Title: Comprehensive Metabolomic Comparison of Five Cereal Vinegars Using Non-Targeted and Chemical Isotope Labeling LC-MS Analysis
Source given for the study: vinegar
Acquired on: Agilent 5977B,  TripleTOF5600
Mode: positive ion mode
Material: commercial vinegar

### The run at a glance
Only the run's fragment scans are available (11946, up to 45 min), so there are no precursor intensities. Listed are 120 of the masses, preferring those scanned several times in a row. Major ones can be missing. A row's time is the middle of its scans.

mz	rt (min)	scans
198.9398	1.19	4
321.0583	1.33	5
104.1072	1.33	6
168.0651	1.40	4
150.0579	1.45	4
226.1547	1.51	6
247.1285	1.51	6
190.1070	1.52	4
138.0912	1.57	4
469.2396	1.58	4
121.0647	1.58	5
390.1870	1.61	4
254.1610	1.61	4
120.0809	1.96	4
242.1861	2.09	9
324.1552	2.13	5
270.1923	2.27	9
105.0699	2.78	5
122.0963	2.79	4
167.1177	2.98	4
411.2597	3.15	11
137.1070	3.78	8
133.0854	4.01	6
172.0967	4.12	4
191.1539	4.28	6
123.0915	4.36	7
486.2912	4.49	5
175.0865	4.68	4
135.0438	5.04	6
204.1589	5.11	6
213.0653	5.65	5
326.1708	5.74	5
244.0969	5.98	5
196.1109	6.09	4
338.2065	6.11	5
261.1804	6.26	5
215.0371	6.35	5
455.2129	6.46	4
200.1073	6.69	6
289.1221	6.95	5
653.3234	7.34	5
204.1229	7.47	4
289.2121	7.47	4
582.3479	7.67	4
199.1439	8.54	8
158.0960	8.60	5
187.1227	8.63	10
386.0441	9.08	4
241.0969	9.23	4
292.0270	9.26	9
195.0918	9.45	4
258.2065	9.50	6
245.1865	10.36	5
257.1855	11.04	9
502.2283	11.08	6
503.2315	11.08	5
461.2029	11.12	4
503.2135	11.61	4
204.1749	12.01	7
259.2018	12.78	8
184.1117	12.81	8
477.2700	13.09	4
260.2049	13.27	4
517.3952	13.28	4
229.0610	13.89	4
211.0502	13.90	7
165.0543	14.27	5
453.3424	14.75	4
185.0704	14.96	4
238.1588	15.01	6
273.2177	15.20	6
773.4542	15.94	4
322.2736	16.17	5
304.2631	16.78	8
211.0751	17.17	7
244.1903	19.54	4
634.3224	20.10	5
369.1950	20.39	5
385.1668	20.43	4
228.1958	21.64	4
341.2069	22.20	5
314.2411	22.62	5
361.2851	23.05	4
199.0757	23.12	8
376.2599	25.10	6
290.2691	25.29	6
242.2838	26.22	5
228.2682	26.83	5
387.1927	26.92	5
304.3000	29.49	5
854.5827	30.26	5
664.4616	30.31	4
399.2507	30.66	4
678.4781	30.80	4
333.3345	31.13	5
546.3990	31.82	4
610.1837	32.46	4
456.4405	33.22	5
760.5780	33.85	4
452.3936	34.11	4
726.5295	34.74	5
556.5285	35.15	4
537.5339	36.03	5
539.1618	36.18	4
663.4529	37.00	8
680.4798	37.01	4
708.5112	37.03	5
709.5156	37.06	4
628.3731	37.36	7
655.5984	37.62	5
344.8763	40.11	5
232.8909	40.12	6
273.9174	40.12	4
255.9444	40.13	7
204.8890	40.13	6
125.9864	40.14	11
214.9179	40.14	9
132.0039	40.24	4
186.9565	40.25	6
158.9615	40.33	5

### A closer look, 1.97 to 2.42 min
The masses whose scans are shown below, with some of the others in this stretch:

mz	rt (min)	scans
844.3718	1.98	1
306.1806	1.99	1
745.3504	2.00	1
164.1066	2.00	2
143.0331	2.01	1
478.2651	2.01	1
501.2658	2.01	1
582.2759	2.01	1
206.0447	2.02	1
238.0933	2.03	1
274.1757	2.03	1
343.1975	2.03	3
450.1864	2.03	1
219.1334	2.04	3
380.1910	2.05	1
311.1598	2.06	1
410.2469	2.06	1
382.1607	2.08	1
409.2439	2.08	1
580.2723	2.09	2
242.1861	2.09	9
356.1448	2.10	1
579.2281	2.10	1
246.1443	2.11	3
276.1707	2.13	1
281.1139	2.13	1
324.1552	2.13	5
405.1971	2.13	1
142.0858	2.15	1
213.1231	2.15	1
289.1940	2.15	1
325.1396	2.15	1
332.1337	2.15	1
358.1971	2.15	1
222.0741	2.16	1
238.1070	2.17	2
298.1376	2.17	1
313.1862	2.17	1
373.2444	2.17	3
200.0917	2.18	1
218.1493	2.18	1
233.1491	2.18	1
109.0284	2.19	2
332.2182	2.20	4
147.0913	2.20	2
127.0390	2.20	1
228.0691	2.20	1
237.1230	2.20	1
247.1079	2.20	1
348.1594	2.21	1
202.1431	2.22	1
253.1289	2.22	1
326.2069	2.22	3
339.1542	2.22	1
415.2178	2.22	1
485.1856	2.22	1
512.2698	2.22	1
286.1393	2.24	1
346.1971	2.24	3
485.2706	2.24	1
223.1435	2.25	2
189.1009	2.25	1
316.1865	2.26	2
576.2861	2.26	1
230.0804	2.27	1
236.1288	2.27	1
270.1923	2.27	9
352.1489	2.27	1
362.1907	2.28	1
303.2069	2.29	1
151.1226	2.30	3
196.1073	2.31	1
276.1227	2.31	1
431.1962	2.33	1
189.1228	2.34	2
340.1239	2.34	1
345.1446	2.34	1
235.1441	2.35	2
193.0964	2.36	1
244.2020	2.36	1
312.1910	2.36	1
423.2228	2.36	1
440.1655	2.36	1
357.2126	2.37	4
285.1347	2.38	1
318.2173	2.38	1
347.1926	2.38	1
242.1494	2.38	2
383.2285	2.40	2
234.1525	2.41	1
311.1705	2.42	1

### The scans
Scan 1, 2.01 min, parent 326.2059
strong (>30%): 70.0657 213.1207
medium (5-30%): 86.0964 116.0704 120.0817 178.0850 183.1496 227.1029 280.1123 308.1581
Likely formula C16H27N3O4 ([M+H]+, ion C16H28N3O4+). (p = 0.85).
Peak assignments:
  70.0657: C4H8N+
  86.0964: C5H12N+
  116.0704: C5H10NO2+
  120.0817: C8H10N+
  183.1496: C10H19N2O+
  227.1029: C10H15N2O4+ (C6H13N lost)
Candidates for C16H27N3O4 [M+H]+, with the chance of each:
  Ile-Pro-Pro, CCC(C)C(N)C(=O)N1CCCC1C(=O)N1CCCC1C(=O)O (32%)
  Leu-Pro-Pro, CC(C)CC(N)C(=O)N1CCCC1C(=O)N1CCCC1C(=O)O (26%)
  Pro-Ile-Pro, CCC(C)C(NC(=O)C1CCCN1)C(=O)N1CCCC1C(=O)O (5%)
  Pro-Leu-Pro, CC(C)CC(NC(=O)C1CCCN1)C(=O)N1CCCC1C(=O)O (3%)
  something else (34%)

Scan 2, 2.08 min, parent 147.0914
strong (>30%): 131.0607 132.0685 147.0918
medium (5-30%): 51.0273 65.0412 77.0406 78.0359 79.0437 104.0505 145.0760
The ion is C9H11N2+. (p = 1.00).
Peak assignments:
  104.0505: C7H6N+ (C2H5N lost)
  131.0607: C8H7N2+ (CH4 lost)
  132.0685: C8H8N2+•
  147.0918: precursor

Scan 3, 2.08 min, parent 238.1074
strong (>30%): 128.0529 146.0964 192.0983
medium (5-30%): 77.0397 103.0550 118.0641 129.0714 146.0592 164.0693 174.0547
Likely formula C12H15NO4 ([M+H]+, ion C12H16NO4+). (p = 0.98). Likely class: Carboxylic acids and derivatives.
Peak assignments:
  77.0397: C6H5+
  103.0550: C8H7+
  129.0714: C10H9+
  146.0964: C10H12N+ (C2H4O4 lost)
  174.0547: C10H8NO2+

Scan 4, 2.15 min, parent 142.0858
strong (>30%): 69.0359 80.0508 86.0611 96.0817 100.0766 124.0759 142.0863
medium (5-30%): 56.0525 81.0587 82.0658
Likely formula C7H11NO2 ([M+H]+, ion C7H12NO2+). This scan alone may not settle the call. (p = 0.89).
Peak assignments:
  80.0508: C5H6N+ (C2H6O2 lost)
  82.0658: C5H8N+ (C2H4O2 lost)
  86.0611: C4H8NO+ (C3H4O lost)
  96.0817: C6H10N+ (CH2O2 lost)
  100.0766: C5H10NO+ (C2H2O lost)
  124.0759: C7H10NO+ (H2O lost)
  142.0863: precursor
Candidates for C7H11NO2 [M+H]+, with the chance of each:
  1-(2-oxopropyl)pyrrolidin-2-one, CC(=O)CN1CCCC1=O (15%)
  something else (85%)

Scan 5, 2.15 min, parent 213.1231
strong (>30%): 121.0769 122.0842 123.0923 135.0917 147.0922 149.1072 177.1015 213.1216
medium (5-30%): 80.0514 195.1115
Likely formula C10H16N2O3 ([M+H]+, ion C10H17N2O3+). (p = 0.97). Likely class: Diazines.
Peak assignments:
  121.0769: C7H9N2+ (C3H8O3 lost)
  122.0842: C7H10N2+•
  123.0923: C7H11N2+ (C3H6O3 lost)
  135.0917: C8H11N2+ (C2H6O3 lost)
  147.0922: C9H11N2+
  149.1072: C9H13N2+ (CH2O2 + H2O lost)
  177.1015: C10H13N2O+ (2 H2O lost)
  213.1216: precursor
Candidates for C10H16N2O3 [M+H]+, with the chance of each:
  4-(5,6-dimethylpyrazin-2-yl)butane-1,2,3-triol, Cc1ncc(CC(O)C(O)CO)nc1C (13%)
  Cc1cnc(C)c(CC(O)C(O)CO)n1 (in silico) (6%)
  Cc1cnc(CC(O)C(O)CO)c(C)n1 (in silico) (3%)
  something else (78%)

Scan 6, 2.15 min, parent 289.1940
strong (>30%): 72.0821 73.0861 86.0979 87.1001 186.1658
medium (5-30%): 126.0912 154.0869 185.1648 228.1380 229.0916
Small ions: 72.0821 C4H10N+.

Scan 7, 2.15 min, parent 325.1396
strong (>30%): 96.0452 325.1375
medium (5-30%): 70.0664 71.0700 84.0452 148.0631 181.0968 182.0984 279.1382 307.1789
Small ions: 96.0452 C5H6NO+, 84.0452 C4H6NO+, 70.0664 C4H8N+. Commonly read as 84.0452 (glutamate or glutamine fragment), 70.0664 (proline immonium), though other structures fit.

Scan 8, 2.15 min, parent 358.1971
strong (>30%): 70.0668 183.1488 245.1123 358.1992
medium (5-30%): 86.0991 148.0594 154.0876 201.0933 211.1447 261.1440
Tentative composition C16H28N3O6+. This spectrum alone may not be enough to confirm it. (p = 0.61).
Peak assignments:
  154.0876: C8H12NO2+
  183.1488: C10H19N2O+
  211.1447: C11H19N2O2+
  245.1123: C10H17N2O5+
  261.1440: C11H21N2O5+ (C5H7NO lost)
  358.1992: precursor

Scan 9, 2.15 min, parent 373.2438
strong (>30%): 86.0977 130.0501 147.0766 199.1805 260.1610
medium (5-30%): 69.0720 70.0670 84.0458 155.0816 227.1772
Likely formula C17H32N4O5 ([M+H]+, ion C17H33N4O5+). (p = 0.98).
Peak assignments:
  84.0458: C4H6NO+
  86.0977: C5H12N+
  130.0501: C5H8NO3+
  147.0766: C5H11N2O3+
  155.0816: C7H11N2O2+
  199.1805: C11H23N2O+
  227.1772: C12H23N2O2+
  260.1610: C11H22N3O4+
Candidates for C17H32N4O5 [M+H]+, with the chance of each:
  Leu-Leu-Gln, CC(C)CC(N)C(=O)NC(CC(C)C)C(=O)NC(CCC(N)=O)C(=O)O (12%)
  Ile-Ile-Gln, CCC(C)C(N)C(=O)NC(C(=O)NC(CCC(N)=O)C(=O)O)C(C)CC (9%)
  Leu-Ile-Gln, CCC(C)C(NC(=O)C(N)CC(C)C)C(=O)NC(CCC(N)=O)C(=O)O (8%)
  Ile-Leu-Gln, CCC(C)C(N)C(=O)NC(CC(C)C)C(=O)NC(CCC(N)=O)C(=O)O (7%)
  something else (64%)

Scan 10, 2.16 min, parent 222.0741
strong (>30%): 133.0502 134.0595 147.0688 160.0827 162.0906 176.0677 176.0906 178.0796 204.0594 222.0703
No annotation.

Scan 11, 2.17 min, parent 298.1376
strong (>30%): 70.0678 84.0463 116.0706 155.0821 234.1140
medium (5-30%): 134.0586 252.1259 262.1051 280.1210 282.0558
Small ions: 116.0706 C5H10NO2+.

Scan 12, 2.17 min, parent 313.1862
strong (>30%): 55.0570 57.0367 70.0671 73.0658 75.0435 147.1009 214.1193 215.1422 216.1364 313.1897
Small ions: 75.0435 C3H7O2+, 73.0658 C4H9O+.

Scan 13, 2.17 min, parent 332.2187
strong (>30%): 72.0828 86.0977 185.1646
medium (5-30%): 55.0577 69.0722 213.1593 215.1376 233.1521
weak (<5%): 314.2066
Likely formula C15H29N3O5 ([M+H]+, ion C15H30N3O5+). (p = 0.98).
Peak assignments:
  86.0977: C5H12N+
  185.1646: C10H21N2O+
  213.1593: C11H21N2O2+
  314.2066: C15H28N3O4+ (H2O lost)
Candidates for C15H29N3O5 [M+H]+, with the chance of each:
  Leu-Val-Thr, CC(C)CC(N)C(=O)NC(C(=O)NC(C(=O)O)C(C)O)C(C)C (9%)
  Ile-Val-Thr, CCC(C)C(N)C(=O)NC(C(=O)NC(C(=O)O)C(C)O)C(C)C (3%)
  something else (88%)

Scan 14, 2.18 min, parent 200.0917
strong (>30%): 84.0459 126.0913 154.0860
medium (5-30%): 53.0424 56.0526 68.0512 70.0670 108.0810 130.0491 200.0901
The ion is C9H14NO4+. (p = 0.99). Likely class: Carboxylic acids and derivatives.
Peak assignments:
  108.0810: C7H10N+ (C2H4O4 lost)
  126.0913: C7H12NO+ (C2H2O3 lost)
  130.0491: C5H8NO3+ (C4H6O lost)
  154.0860: C8H12NO2+ (CH2O2 lost)
  200.0901: precursor

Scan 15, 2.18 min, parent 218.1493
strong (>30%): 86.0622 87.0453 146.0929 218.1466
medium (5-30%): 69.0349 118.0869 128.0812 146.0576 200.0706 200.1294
Small ions: 118.0869 C5H12NO2+, 87.0453 C4H7O2+.

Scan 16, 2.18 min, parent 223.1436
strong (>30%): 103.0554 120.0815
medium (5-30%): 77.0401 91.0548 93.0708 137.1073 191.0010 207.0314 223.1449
The ion is C12H19N2O2+. (p = 0.98).
Peak assignments:
  91.0548: C7H7+
  93.0708: C7H9+
  103.0554: C8H7+
  120.0815: C8H10N+
  137.1073: C8H13N2+ (C4H6O2 lost)
  223.1449: precursor

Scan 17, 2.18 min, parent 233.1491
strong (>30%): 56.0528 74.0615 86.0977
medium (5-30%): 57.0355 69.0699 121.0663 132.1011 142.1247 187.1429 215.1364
Small ions: 86.0977 C5H12N+, 69.0699 C5H9+. Commonly read as 86.0977 (leucine or isoleucine immonium), though other structures fit.

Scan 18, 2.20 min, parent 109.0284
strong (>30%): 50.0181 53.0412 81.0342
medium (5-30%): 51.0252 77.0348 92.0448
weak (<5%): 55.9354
Likely formula C6H4O2 ([M+H]+, ion C6H5O2+). Much of the strong signal is not assigned to this ion.

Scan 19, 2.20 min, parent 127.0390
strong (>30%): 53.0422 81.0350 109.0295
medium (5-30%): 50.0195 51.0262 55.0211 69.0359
The ion is C6H7O3+. Another ion of the same compound would help confirm this. Much of the strong signal is not assigned to this ion.

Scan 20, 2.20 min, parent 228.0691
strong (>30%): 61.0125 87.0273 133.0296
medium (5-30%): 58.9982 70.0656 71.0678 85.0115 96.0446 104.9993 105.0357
Tentative composition C10H14NO3S+. (p = 0.59).
Peak assignments:
  70.0656: C4H8N+
  85.0115: C4H5S+
  87.0273: C4H7S+
  96.0446: C5H6NO+
  133.0296: C8H5O2+
Candidates for C10H14NO3S [M]+, with the chance of each:
  CSCCC(C(=O)O)[n+]1cccc(O)c1 (in silico) (10%)
  something else (90%)

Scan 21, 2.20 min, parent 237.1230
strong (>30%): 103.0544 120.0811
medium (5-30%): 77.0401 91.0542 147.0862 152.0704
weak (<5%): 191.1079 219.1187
Likely formula C12H16N2O3 ([M+H]+, ion C12H17N2O3+). (p = 0.92).
Peak assignments:
  91.0542: C7H7+
  103.0544: C8H7+
  120.0811: C8H10N+
  152.0704: C8H10NO2+ (C4H7NO lost)

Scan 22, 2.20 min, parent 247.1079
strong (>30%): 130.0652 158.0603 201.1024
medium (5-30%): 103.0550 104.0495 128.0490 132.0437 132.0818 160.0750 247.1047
Likely formula C13H14N2O3 ([M+H]+, ion C13H15N2O3+). (p = 0.94).
Peak assignments:
  103.0550: C8H7+
  104.0495: C7H6N+
  128.0490: C9H6N+
  130.0652: C9H8N+
  132.0437: C8H6NO+
  132.0818: C9H10N+
  158.0603: C10H8NO+ (C3H7NO2 lost)
  160.0750: C10H10NO+ (C3H5NO2 lost)
  201.1024: C12H13N2O+ (CH2O2 lost)
Candidates for C13H14N2O3 [M+H]+, with the chance of each:
  CC1NC(C(=O)O)CC12C(=O)Nc1ccccc12 (in silico) (10%)
  CC1NC(C)C2(OC1=O)C(=O)Nc1ccccc12 (in silico) (3%)
  something else (87%)

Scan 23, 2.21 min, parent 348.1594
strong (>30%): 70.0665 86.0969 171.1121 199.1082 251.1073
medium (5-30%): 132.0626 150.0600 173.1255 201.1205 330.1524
Small ions: 86.0969 C5H12N+. Commonly read as 86.0969 (leucine or isoleucine immonium), though other structures fit.

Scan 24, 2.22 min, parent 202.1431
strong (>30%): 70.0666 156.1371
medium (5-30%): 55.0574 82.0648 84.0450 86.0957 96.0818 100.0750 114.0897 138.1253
Tentative composition C10H20NO3+. This spectrum alone may not be enough to confirm it.

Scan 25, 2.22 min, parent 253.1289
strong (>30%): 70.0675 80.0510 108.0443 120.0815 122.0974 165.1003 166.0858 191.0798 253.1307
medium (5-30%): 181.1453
Small ions: 122.0974 C8H12N+, 120.0815 C8H10N+. Commonly read as 120.0815 (phenylalanine immonium), though other structures fit.

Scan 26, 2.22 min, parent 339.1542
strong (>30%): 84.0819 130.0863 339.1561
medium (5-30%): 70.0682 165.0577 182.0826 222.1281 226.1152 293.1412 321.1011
Tentative composition C16H23N2O6+. (p = 0.57).
Peak assignments:
  84.0819: C5H10N+
  130.0863: C6H12NO2+
  182.0826: C9H12NO3+
  339.1561: precursor

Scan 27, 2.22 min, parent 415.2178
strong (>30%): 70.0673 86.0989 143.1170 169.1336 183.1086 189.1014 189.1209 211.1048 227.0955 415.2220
Unassigned.

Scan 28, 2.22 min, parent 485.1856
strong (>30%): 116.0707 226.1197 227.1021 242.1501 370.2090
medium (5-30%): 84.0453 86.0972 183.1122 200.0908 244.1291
Small ions: 116.0707 C5H10NO2+, 86.0972 C5H12N+, 84.0453 C4H6NO+. Commonly read as 86.0972 (leucine or isoleucine immonium), 84.0453 (glutamate or glutamine fragment), though other structures fit.

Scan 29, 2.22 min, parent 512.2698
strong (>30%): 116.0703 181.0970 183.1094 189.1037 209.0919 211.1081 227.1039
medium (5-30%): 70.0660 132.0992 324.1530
Small ions: 116.0703 C5H10NO2+, 70.0660 C4H8N+. Commonly read as 70.0660 (proline immonium), though other structures fit.

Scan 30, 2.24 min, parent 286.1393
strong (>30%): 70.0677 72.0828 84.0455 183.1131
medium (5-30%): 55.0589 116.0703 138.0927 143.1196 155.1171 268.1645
The ion is C12H20N3O5+. (p = 1.00).
Peak assignments:
  84.0455: C4H6NO+
  116.0703: C5H10NO2+
  138.0927: C8H12NO+
  155.1171: C8H15N2O+
  183.1131: C9H15N2O2+
Candidates, with the chance of each:
  Glu-Val-Gly, CC(C)C(NC(=O)C(N)CCC(=O)O)C(=O)NCC(=O)O as [M+H-H2O]+ (7%)
  CC(C)C(NC(=O)C1CCC(=O)N1)C(=O)NCC(=O)O as [M+H]+ (in silico) (4%)
  something else (89%)

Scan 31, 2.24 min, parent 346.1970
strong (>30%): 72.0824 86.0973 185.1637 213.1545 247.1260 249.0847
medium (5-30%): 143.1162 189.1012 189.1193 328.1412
The ion is C15H28N3O6+. This scan alone may not settle the call.

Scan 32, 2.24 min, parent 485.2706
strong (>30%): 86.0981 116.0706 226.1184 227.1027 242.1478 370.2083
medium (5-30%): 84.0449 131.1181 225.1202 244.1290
Likely formula C21H36N6O7 ([M+H]+, ion C21H37N6O7+). (p = 0.98). Likely class: Polypeptides.
Peak assignments:
  84.0449: C4H6NO+
  116.0706: C5H10NO2+
  131.1181: C6H15N2O+
  225.1202: C6H17N4O5+
  226.1184: C10H16N3O3+
  227.1027: C10H15N2O4+
  242.1478: C6H20N5O5+
  244.1290: C10H18N3O4+
  370.2083: C16H28N5O5+

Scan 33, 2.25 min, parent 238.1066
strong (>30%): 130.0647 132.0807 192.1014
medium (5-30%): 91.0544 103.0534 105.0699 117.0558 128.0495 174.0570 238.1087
The ion is C12H16NO4+. (p = 1.00). Likely class: Carboxylic acids and derivatives.
Peak assignments:
  91.0544: C7H7+
  103.0534: C8H7+
  105.0699: C8H9+
  117.0558: C5H9O3+
  128.0495: C9H6N+
  130.0647: C9H8N+
  132.0807: C9H10N+
  192.1014: C11H14NO2+ (CH2O2 lost)
  238.1087: precursor

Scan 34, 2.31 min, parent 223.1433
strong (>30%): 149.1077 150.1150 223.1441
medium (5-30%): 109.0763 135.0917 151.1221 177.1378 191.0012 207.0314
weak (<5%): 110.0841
The ion is C12H19N2O2+. (p = 1.00).
Peak assignments:
  109.0763: C6H9N2+
  135.0917: C8H11N2+ (C4H8O2 lost)
  149.1077: C9H13N2+ (C3H6O2 lost)
  150.1150: C9H14N2+•
  177.1378: C11H17N2+ (CH2O2 lost)
  223.1441: precursor

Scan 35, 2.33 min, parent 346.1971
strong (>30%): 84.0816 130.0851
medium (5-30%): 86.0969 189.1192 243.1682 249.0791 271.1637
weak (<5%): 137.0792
Small ions: 86.0969 C5H12N+, 84.0816 C5H10N+. Commonly read as 84.0816 (lysine or pipecolate immonium), though other structures fit.

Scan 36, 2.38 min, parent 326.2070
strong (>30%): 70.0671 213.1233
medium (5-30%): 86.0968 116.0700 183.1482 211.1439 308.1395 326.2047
Small ions: 116.0700 C5H10NO2+, 86.0968 C5H12N+.

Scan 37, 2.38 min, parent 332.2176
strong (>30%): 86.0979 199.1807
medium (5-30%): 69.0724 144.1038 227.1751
The ion is C15H30N3O5+. This scan alone may not settle the call.

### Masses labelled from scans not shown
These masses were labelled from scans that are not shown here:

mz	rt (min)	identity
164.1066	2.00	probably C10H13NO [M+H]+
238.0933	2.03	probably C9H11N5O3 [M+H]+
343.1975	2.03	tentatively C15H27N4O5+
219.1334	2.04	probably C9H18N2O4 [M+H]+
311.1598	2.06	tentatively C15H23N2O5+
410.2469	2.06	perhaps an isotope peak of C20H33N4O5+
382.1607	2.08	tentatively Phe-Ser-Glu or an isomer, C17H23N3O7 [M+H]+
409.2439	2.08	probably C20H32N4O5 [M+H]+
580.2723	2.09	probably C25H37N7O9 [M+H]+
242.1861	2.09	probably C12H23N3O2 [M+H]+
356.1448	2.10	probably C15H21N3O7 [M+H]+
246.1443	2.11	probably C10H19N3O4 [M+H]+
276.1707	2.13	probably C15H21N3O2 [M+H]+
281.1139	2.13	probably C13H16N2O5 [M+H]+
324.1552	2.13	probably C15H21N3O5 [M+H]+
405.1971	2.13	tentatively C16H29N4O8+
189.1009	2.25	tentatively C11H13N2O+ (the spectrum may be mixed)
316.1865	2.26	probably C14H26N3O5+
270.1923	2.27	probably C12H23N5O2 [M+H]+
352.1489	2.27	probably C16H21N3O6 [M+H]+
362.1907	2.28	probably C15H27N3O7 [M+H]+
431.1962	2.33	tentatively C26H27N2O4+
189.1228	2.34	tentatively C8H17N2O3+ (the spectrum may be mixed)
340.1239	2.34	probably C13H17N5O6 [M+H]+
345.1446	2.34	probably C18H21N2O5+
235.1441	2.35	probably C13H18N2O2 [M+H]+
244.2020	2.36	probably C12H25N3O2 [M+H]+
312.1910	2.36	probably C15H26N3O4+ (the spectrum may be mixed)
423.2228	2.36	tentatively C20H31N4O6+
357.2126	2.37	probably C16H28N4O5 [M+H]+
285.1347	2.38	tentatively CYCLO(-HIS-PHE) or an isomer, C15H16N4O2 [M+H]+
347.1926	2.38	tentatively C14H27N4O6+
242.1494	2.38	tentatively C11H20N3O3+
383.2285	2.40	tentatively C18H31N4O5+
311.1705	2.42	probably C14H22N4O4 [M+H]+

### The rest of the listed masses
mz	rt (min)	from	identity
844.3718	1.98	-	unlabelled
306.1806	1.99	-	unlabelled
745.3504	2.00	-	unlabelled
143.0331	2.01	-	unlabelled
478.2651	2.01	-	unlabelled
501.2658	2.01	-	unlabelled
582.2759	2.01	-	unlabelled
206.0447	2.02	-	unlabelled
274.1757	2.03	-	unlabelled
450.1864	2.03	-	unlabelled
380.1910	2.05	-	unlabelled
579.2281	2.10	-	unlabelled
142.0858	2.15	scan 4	probably C7H11NO2 [M+H]+
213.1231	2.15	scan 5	probably C10H16N2O3 [M+H]+
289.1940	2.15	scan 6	unlabelled
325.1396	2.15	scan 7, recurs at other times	unlabelled (perhaps background, or a peak's tail)
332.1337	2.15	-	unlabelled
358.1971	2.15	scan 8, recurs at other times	tentatively C16H28N3O6+ (perhaps background, or a peak's tail)
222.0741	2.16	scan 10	unlabelled
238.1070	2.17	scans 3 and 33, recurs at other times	probably C12H15NO4 [M+H]+ (perhaps background, or a peak's tail)
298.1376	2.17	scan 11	unlabelled
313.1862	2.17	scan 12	unlabelled
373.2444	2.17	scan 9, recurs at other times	probably C17H32N4O5 [M+H]+ (perhaps background, or a peak's tail)
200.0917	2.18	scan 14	C9H14NO4+
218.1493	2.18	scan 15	unlabelled
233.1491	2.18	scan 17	unlabelled
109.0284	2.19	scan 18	probably C6H4O2 [M+H]+ (the spectrum may be mixed)
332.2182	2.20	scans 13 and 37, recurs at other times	probably C15H29N3O5 [M+H]+ (perhaps background, or a peak's tail)
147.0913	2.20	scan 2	C9H11N2+
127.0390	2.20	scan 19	probably C6H7O3+ (the spectrum may be mixed)
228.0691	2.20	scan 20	tentatively C10H14NO3S+
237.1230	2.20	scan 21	probably C12H16N2O3 [M+H]+
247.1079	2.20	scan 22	probably C13H14N2O3 [M+H]+
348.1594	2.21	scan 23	unlabelled
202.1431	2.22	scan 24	tentatively C10H20NO3+
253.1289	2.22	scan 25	unlabelled
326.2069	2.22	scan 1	probably C16H27N3O4 [M+H]+
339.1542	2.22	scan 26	tentatively C16H23N2O6+
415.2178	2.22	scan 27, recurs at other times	unlabelled (perhaps background, or a peak's tail)
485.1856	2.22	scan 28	unlabelled
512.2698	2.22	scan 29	unlabelled
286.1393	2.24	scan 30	C12H20N3O5+
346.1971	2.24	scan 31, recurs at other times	probably C15H28N3O6+ (perhaps background, or a peak's tail)
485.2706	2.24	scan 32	probably C21H36N6O7 [M+H]+
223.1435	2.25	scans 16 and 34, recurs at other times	C12H19N2O2+ (perhaps background, or a peak's tail)
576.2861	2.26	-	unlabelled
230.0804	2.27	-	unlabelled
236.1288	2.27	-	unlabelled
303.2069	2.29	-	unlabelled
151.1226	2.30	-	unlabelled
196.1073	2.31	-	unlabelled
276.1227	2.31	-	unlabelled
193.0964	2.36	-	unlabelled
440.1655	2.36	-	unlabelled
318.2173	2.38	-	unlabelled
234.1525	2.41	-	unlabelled